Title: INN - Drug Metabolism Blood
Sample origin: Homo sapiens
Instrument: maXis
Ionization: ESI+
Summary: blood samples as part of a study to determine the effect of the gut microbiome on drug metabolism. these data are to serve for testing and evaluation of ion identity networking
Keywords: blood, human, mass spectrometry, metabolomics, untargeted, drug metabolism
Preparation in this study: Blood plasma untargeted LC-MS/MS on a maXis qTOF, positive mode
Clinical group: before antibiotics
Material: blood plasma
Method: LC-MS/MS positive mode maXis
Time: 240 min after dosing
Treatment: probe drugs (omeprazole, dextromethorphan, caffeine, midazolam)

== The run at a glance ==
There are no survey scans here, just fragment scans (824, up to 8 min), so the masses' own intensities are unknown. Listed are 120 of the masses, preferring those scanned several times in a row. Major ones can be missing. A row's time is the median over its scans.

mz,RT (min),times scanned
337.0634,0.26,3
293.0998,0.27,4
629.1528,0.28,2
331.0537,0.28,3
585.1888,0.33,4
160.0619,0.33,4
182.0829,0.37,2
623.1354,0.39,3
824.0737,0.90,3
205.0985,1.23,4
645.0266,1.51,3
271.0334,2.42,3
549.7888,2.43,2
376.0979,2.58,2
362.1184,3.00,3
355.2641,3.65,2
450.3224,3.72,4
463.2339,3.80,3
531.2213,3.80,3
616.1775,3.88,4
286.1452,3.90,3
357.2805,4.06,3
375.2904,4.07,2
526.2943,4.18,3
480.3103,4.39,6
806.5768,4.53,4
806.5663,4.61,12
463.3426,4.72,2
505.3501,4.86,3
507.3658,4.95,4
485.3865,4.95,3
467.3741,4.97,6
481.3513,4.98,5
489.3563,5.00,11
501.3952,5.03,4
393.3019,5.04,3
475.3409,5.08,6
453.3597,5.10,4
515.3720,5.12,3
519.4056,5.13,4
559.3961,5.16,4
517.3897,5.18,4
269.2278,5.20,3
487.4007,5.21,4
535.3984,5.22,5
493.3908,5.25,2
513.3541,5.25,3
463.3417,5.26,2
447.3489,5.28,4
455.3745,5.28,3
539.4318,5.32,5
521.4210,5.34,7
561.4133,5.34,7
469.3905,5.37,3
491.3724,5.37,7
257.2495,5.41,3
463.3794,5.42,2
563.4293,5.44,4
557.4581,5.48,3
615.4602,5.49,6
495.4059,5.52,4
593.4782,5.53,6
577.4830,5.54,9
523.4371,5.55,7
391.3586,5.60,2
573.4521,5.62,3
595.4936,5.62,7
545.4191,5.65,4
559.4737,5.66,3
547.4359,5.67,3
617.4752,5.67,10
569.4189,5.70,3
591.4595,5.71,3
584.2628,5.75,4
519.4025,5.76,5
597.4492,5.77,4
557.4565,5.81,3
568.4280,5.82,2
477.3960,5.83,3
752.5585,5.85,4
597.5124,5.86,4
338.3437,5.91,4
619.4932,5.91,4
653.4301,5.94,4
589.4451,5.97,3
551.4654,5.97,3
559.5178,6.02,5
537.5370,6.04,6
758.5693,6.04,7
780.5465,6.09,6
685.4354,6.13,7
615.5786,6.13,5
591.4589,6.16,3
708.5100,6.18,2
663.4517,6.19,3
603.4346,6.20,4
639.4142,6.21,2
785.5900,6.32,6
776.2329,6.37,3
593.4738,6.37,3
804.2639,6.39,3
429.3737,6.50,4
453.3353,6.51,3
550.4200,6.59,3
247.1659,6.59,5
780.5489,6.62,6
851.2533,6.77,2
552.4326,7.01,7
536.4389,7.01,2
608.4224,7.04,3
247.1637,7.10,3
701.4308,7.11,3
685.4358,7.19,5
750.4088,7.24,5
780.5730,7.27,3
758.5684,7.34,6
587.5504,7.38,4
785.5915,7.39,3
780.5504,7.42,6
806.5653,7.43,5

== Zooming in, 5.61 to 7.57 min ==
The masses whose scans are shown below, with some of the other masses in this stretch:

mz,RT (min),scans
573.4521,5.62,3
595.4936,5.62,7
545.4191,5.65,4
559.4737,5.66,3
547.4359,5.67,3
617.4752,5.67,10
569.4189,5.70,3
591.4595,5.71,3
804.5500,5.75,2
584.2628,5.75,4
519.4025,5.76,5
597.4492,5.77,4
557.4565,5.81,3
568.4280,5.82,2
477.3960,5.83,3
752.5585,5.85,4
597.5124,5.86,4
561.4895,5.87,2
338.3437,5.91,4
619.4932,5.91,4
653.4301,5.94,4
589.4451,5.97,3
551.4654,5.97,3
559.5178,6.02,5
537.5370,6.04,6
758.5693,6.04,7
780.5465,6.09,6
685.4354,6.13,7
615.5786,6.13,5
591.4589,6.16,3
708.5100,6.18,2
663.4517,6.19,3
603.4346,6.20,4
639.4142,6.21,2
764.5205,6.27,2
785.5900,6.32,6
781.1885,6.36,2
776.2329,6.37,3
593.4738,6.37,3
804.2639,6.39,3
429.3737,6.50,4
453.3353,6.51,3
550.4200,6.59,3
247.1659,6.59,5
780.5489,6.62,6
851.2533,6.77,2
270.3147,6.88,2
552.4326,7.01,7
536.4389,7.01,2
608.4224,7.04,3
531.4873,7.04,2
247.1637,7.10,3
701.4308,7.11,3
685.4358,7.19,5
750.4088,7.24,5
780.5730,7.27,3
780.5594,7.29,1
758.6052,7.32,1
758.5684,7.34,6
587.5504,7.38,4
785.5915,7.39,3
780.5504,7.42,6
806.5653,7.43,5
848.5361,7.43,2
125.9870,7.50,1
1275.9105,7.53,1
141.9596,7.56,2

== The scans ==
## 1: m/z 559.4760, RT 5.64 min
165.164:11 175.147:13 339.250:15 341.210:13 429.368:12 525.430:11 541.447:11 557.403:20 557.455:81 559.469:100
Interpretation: Ion formula probably C36H63O4+. This scan alone may not settle the call.

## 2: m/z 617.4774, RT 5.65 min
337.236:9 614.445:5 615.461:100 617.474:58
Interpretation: Ion C36H66NaO6+, likely [M+Na]+ of C36H66O6; structure open.

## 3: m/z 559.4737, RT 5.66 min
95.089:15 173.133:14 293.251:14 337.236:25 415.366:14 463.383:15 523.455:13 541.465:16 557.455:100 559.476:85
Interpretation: Ion formula probably C36H63O4+.

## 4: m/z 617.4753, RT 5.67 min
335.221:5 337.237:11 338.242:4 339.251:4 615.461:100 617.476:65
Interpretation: Ion C36H66NaO6+, likely [M+Na]+ of C36H66O6; structure open.

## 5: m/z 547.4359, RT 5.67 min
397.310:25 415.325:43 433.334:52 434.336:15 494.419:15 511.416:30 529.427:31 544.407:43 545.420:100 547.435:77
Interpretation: Ion formula probably C34H59O5+. This scan alone may not settle the call.

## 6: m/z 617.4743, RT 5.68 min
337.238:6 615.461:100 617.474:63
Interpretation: Ion C36H66NaO6+, likely [M+Na]+ of C36H66O6; structure open.

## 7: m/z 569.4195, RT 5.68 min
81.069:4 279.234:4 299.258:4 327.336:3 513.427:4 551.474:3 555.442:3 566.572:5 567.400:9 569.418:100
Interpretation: Ion formula probably C34H58NaO5+. Another ion of the same compound would help confirm this.

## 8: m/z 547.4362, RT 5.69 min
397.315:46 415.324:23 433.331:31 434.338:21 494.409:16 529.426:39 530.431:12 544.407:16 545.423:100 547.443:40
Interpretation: Ion formula probably C34H59O5+. This scan alone may not settle the call.

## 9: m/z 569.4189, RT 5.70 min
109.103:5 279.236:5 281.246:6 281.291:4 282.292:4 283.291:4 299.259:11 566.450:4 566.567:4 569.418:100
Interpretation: Ion formula probably C34H58NaO5+. Another ion of the same compound would help confirm this.

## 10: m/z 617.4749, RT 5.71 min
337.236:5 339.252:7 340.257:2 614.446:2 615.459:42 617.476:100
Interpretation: Ion C36H66NaO6+, likely [M+Na]+ of C36H66O6; structure open.

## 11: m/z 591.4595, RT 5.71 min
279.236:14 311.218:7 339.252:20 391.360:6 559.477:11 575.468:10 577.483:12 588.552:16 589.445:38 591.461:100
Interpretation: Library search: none. Formula: undetermined.

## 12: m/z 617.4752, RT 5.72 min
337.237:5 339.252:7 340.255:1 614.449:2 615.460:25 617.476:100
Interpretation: Ion C36H66NaO6+, likely [M+Na]+ of C36H66O6; structure open.

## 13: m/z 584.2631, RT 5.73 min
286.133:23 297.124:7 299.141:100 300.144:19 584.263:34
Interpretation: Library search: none. Ranked ion formulas (unconfirmed): C35H38NO7+ 0.08.

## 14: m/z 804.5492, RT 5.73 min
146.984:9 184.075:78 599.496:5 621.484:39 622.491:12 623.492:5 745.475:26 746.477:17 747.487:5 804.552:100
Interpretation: The ion is C44H80NNaO8P+. (p = 0.98). Class: Glycerophospholipids.
Peak formulas, by exact mass:
- 804.552 = C44H80NNaO8P+ (precursor)
- 747.487 = C41H73NaO8P+ loss of C3H7N
- 746.477 = C40H70NNaO8P+ loss of C4H10
- 745.475 = C41H71NaO8P+ loss of C3H9N
- 146.984 = C4H4O4P+

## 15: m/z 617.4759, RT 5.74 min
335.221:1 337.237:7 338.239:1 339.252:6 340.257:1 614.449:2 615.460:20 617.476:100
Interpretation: Ion C36H66NaO6+, likely [M+Na]+ of C36H66O6; structure open.

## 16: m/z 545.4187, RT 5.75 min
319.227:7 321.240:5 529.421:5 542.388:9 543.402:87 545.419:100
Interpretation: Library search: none. Ranked ion formulas (unconfirmed): C29H57N2O7+ 0.26.

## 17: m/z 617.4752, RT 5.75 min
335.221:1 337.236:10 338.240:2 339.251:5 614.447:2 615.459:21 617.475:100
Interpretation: Ion C36H66NaO6+, likely [M+Na]+ of C36H66O6; structure open.

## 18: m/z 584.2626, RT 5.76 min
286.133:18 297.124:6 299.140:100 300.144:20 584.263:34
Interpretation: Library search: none. Ranked ion formulas (unconfirmed): C35H38NO7+ 0.08.

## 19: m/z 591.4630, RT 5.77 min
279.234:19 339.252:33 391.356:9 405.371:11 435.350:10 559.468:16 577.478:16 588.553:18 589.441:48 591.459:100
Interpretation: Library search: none. Ranked ion formulas (unconfirmed): C36H63O6+ 0.52. If right, neutral C36H62O6, [M+H]+. If C36H63O6+: assigned ions: 435.350 C27H47O4+, 405.371 C27H49O2+, 391.356 C26H47O2+, 339.252 C20H35O4+, 279.234 C18H31O2+.

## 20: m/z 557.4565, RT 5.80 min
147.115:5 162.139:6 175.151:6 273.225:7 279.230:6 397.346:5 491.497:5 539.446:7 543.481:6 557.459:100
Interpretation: Ion formula probably C36H61O4+.

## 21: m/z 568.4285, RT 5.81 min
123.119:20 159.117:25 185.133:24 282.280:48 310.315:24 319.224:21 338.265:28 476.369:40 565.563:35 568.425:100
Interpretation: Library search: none. Formula: undetermined.

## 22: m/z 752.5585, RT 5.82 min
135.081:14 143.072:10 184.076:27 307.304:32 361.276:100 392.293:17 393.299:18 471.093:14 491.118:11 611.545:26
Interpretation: Ion formula probably C43H79NO7P+. (p = 0.75). Class: Glycerophospholipids.
Peak formulas, by exact mass:
- 611.545 = C41H71O3+
- 393.299 = C24H41O4+
- 361.276 = C23H37O3+
- 143.072 = C7H11O3+
- 135.081 = C9H11O+

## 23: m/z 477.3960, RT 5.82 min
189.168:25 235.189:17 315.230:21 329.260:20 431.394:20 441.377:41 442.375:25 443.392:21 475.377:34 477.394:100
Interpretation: Ion formula probably C30H53O4+.

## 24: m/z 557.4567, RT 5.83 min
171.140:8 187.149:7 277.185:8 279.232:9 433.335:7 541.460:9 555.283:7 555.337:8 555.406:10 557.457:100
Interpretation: Ion formula probably C36H61O4+. This scan alone may not settle the call.

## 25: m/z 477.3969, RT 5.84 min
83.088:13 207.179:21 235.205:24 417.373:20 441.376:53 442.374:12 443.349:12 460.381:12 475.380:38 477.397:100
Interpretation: Ion formula probably C30H53O4+.

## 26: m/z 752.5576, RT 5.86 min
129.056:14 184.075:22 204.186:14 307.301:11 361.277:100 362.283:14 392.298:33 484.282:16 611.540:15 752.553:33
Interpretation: The ion is C43H79NO7P+. (p = 0.92). Class: Glycerophospholipids.
Peak formulas, by exact mass:
- 752.553 = C43H79NO7P+ (precursor)
- 611.540 = C41H71O3+
- 484.282 = C25H43NO6P+
- 307.301 = C21H39O+
- 129.056 = C6H9O3+

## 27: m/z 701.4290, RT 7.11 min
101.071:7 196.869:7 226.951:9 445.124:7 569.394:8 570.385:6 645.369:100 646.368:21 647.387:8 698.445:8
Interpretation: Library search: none. Formula: undetermined. Losses from the precursor: C4H8 to 645.369. By mass alone: 101.071 C4H9N2O+.

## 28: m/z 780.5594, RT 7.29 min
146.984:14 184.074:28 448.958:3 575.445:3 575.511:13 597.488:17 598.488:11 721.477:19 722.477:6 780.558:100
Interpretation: The ion is C42H80NNaO8P+. (p = 0.94). Class: Glycerophospholipids. Another ion of the same compound would help confirm this.
Peak formulas, by exact mass:
- 780.558 = C42H80NNaO8P+ (precursor)
- 722.477 = C38H70NNaO8P+ loss of C4H10
- 721.477 = C39H71NaO8P+ loss of C3H9N

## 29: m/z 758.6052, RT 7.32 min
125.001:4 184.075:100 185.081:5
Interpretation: Precursor ion composition C43H85NO7P+; no structure assigned.
Peak formulas, by exact mass:
- 125.001 = C2H6O4P+

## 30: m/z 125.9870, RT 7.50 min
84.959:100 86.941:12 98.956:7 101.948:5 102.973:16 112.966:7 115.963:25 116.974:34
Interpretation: Likely inorganic or metal-containing ion. (p = 0.80)

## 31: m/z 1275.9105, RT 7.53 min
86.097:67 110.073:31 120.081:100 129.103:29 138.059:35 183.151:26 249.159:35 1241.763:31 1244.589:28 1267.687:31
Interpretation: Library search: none. Formula: undetermined. By mass alone: 120.081 C8H10N+, 86.097 C5H12N+. Often a marker: 120.081 (phenylalanine immonium), 86.097 (leucine or isoleucine immonium); isomers are possible.

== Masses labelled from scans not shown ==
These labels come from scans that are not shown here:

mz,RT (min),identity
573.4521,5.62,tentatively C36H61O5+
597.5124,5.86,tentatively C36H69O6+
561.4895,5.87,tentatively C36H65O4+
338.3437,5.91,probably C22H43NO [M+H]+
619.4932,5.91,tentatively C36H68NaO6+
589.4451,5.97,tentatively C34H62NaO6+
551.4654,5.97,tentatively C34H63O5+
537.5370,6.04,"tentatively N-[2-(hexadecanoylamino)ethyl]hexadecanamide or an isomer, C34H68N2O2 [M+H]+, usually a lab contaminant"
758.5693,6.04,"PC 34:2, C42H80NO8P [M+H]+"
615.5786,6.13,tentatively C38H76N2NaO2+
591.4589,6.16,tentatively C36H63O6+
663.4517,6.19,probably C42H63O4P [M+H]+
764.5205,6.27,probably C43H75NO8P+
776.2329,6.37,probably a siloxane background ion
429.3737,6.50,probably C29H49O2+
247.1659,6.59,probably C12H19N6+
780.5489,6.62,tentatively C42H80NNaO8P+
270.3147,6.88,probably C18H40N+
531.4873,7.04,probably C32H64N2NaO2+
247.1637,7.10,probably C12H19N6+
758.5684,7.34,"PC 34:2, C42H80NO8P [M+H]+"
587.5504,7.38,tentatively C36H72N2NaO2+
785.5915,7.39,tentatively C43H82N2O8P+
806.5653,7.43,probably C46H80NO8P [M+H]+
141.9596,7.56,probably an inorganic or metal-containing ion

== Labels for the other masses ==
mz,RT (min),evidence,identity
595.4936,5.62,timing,probably [M+H]+ of the molecule that gives 617.4752 (C36H66O6)
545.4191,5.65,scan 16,unknown
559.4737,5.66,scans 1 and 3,tentatively C36H63O4+
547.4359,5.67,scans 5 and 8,tentatively C34H59O5+
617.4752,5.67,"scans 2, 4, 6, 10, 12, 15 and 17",probably C36H66O6 [M+Na]+
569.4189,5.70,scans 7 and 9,tentatively C34H58NaO5+
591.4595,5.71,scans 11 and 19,unknown
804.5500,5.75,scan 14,C44H80NNaO8P+
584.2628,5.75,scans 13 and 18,unknown
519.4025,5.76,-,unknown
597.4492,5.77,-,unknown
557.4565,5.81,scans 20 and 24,tentatively C36H61O4+
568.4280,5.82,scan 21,unknown
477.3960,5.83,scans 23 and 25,tentatively C30H53O4+
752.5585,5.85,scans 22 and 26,tentatively C43H79NO7P+
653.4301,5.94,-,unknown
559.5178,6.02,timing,"probably [M+Na]+ of the molecule that gives 537.5370 (tentatively N-[2-(hexadecanoylamino)ethyl]hexadecanamide or an isomer), usually a lab contaminant"
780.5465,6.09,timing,probably [M+Na]+ of the molecule that gives 758.5693 (PC 34:2)
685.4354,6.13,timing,probably [M+Na]+ of the molecule that gives 663.4517 (C42H63O4P)
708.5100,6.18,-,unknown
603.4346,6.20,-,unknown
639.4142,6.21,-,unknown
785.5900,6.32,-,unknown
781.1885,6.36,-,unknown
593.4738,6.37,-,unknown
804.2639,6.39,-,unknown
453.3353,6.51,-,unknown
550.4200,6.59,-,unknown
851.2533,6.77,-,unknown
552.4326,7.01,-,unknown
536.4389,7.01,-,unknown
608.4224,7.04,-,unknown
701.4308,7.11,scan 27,unknown
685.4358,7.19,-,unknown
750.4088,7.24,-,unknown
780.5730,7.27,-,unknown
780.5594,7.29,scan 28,probably C42H80NNaO8P+
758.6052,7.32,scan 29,C43H85NO7P+
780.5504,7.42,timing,probably [M+Na]+ of the molecule that gives 758.5684 (PC 34:2)
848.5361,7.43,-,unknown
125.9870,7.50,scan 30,probably an inorganic or metal-containing ion
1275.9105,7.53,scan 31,unknown

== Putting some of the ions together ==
- At 5.67 min, 2 masses probably come from one molecule, C36H66O6: 617.4752 [M+Na]+ and 595.4936 [M+H]+.
- At 6.04 min, 2 masses probably come from one molecule, tentatively N-[2-(hexadecanoylamino)ethyl]hexadecanamide or an isomer (C34H68N2O2), usually a lab contaminant: 537.5370 [M+H]+ and 559.5178 [M+Na]+.
- At 6.04 min, 2 masses probably come from one molecule, PC 34:2 (C42H80NO8P): 758.5693 [M+H]+ and 780.5465 [M+Na]+.
- At 6.19 min, 2 masses probably come from one molecule, C42H63O4P: 663.4517 [M+H]+ and 685.4354 [M+Na]+.
- At 7.34 min, 2 masses probably come from one molecule, PC 34:2 (C42H80NO8P): 758.5684 [M+H]+ and 780.5504 [M+Na]+.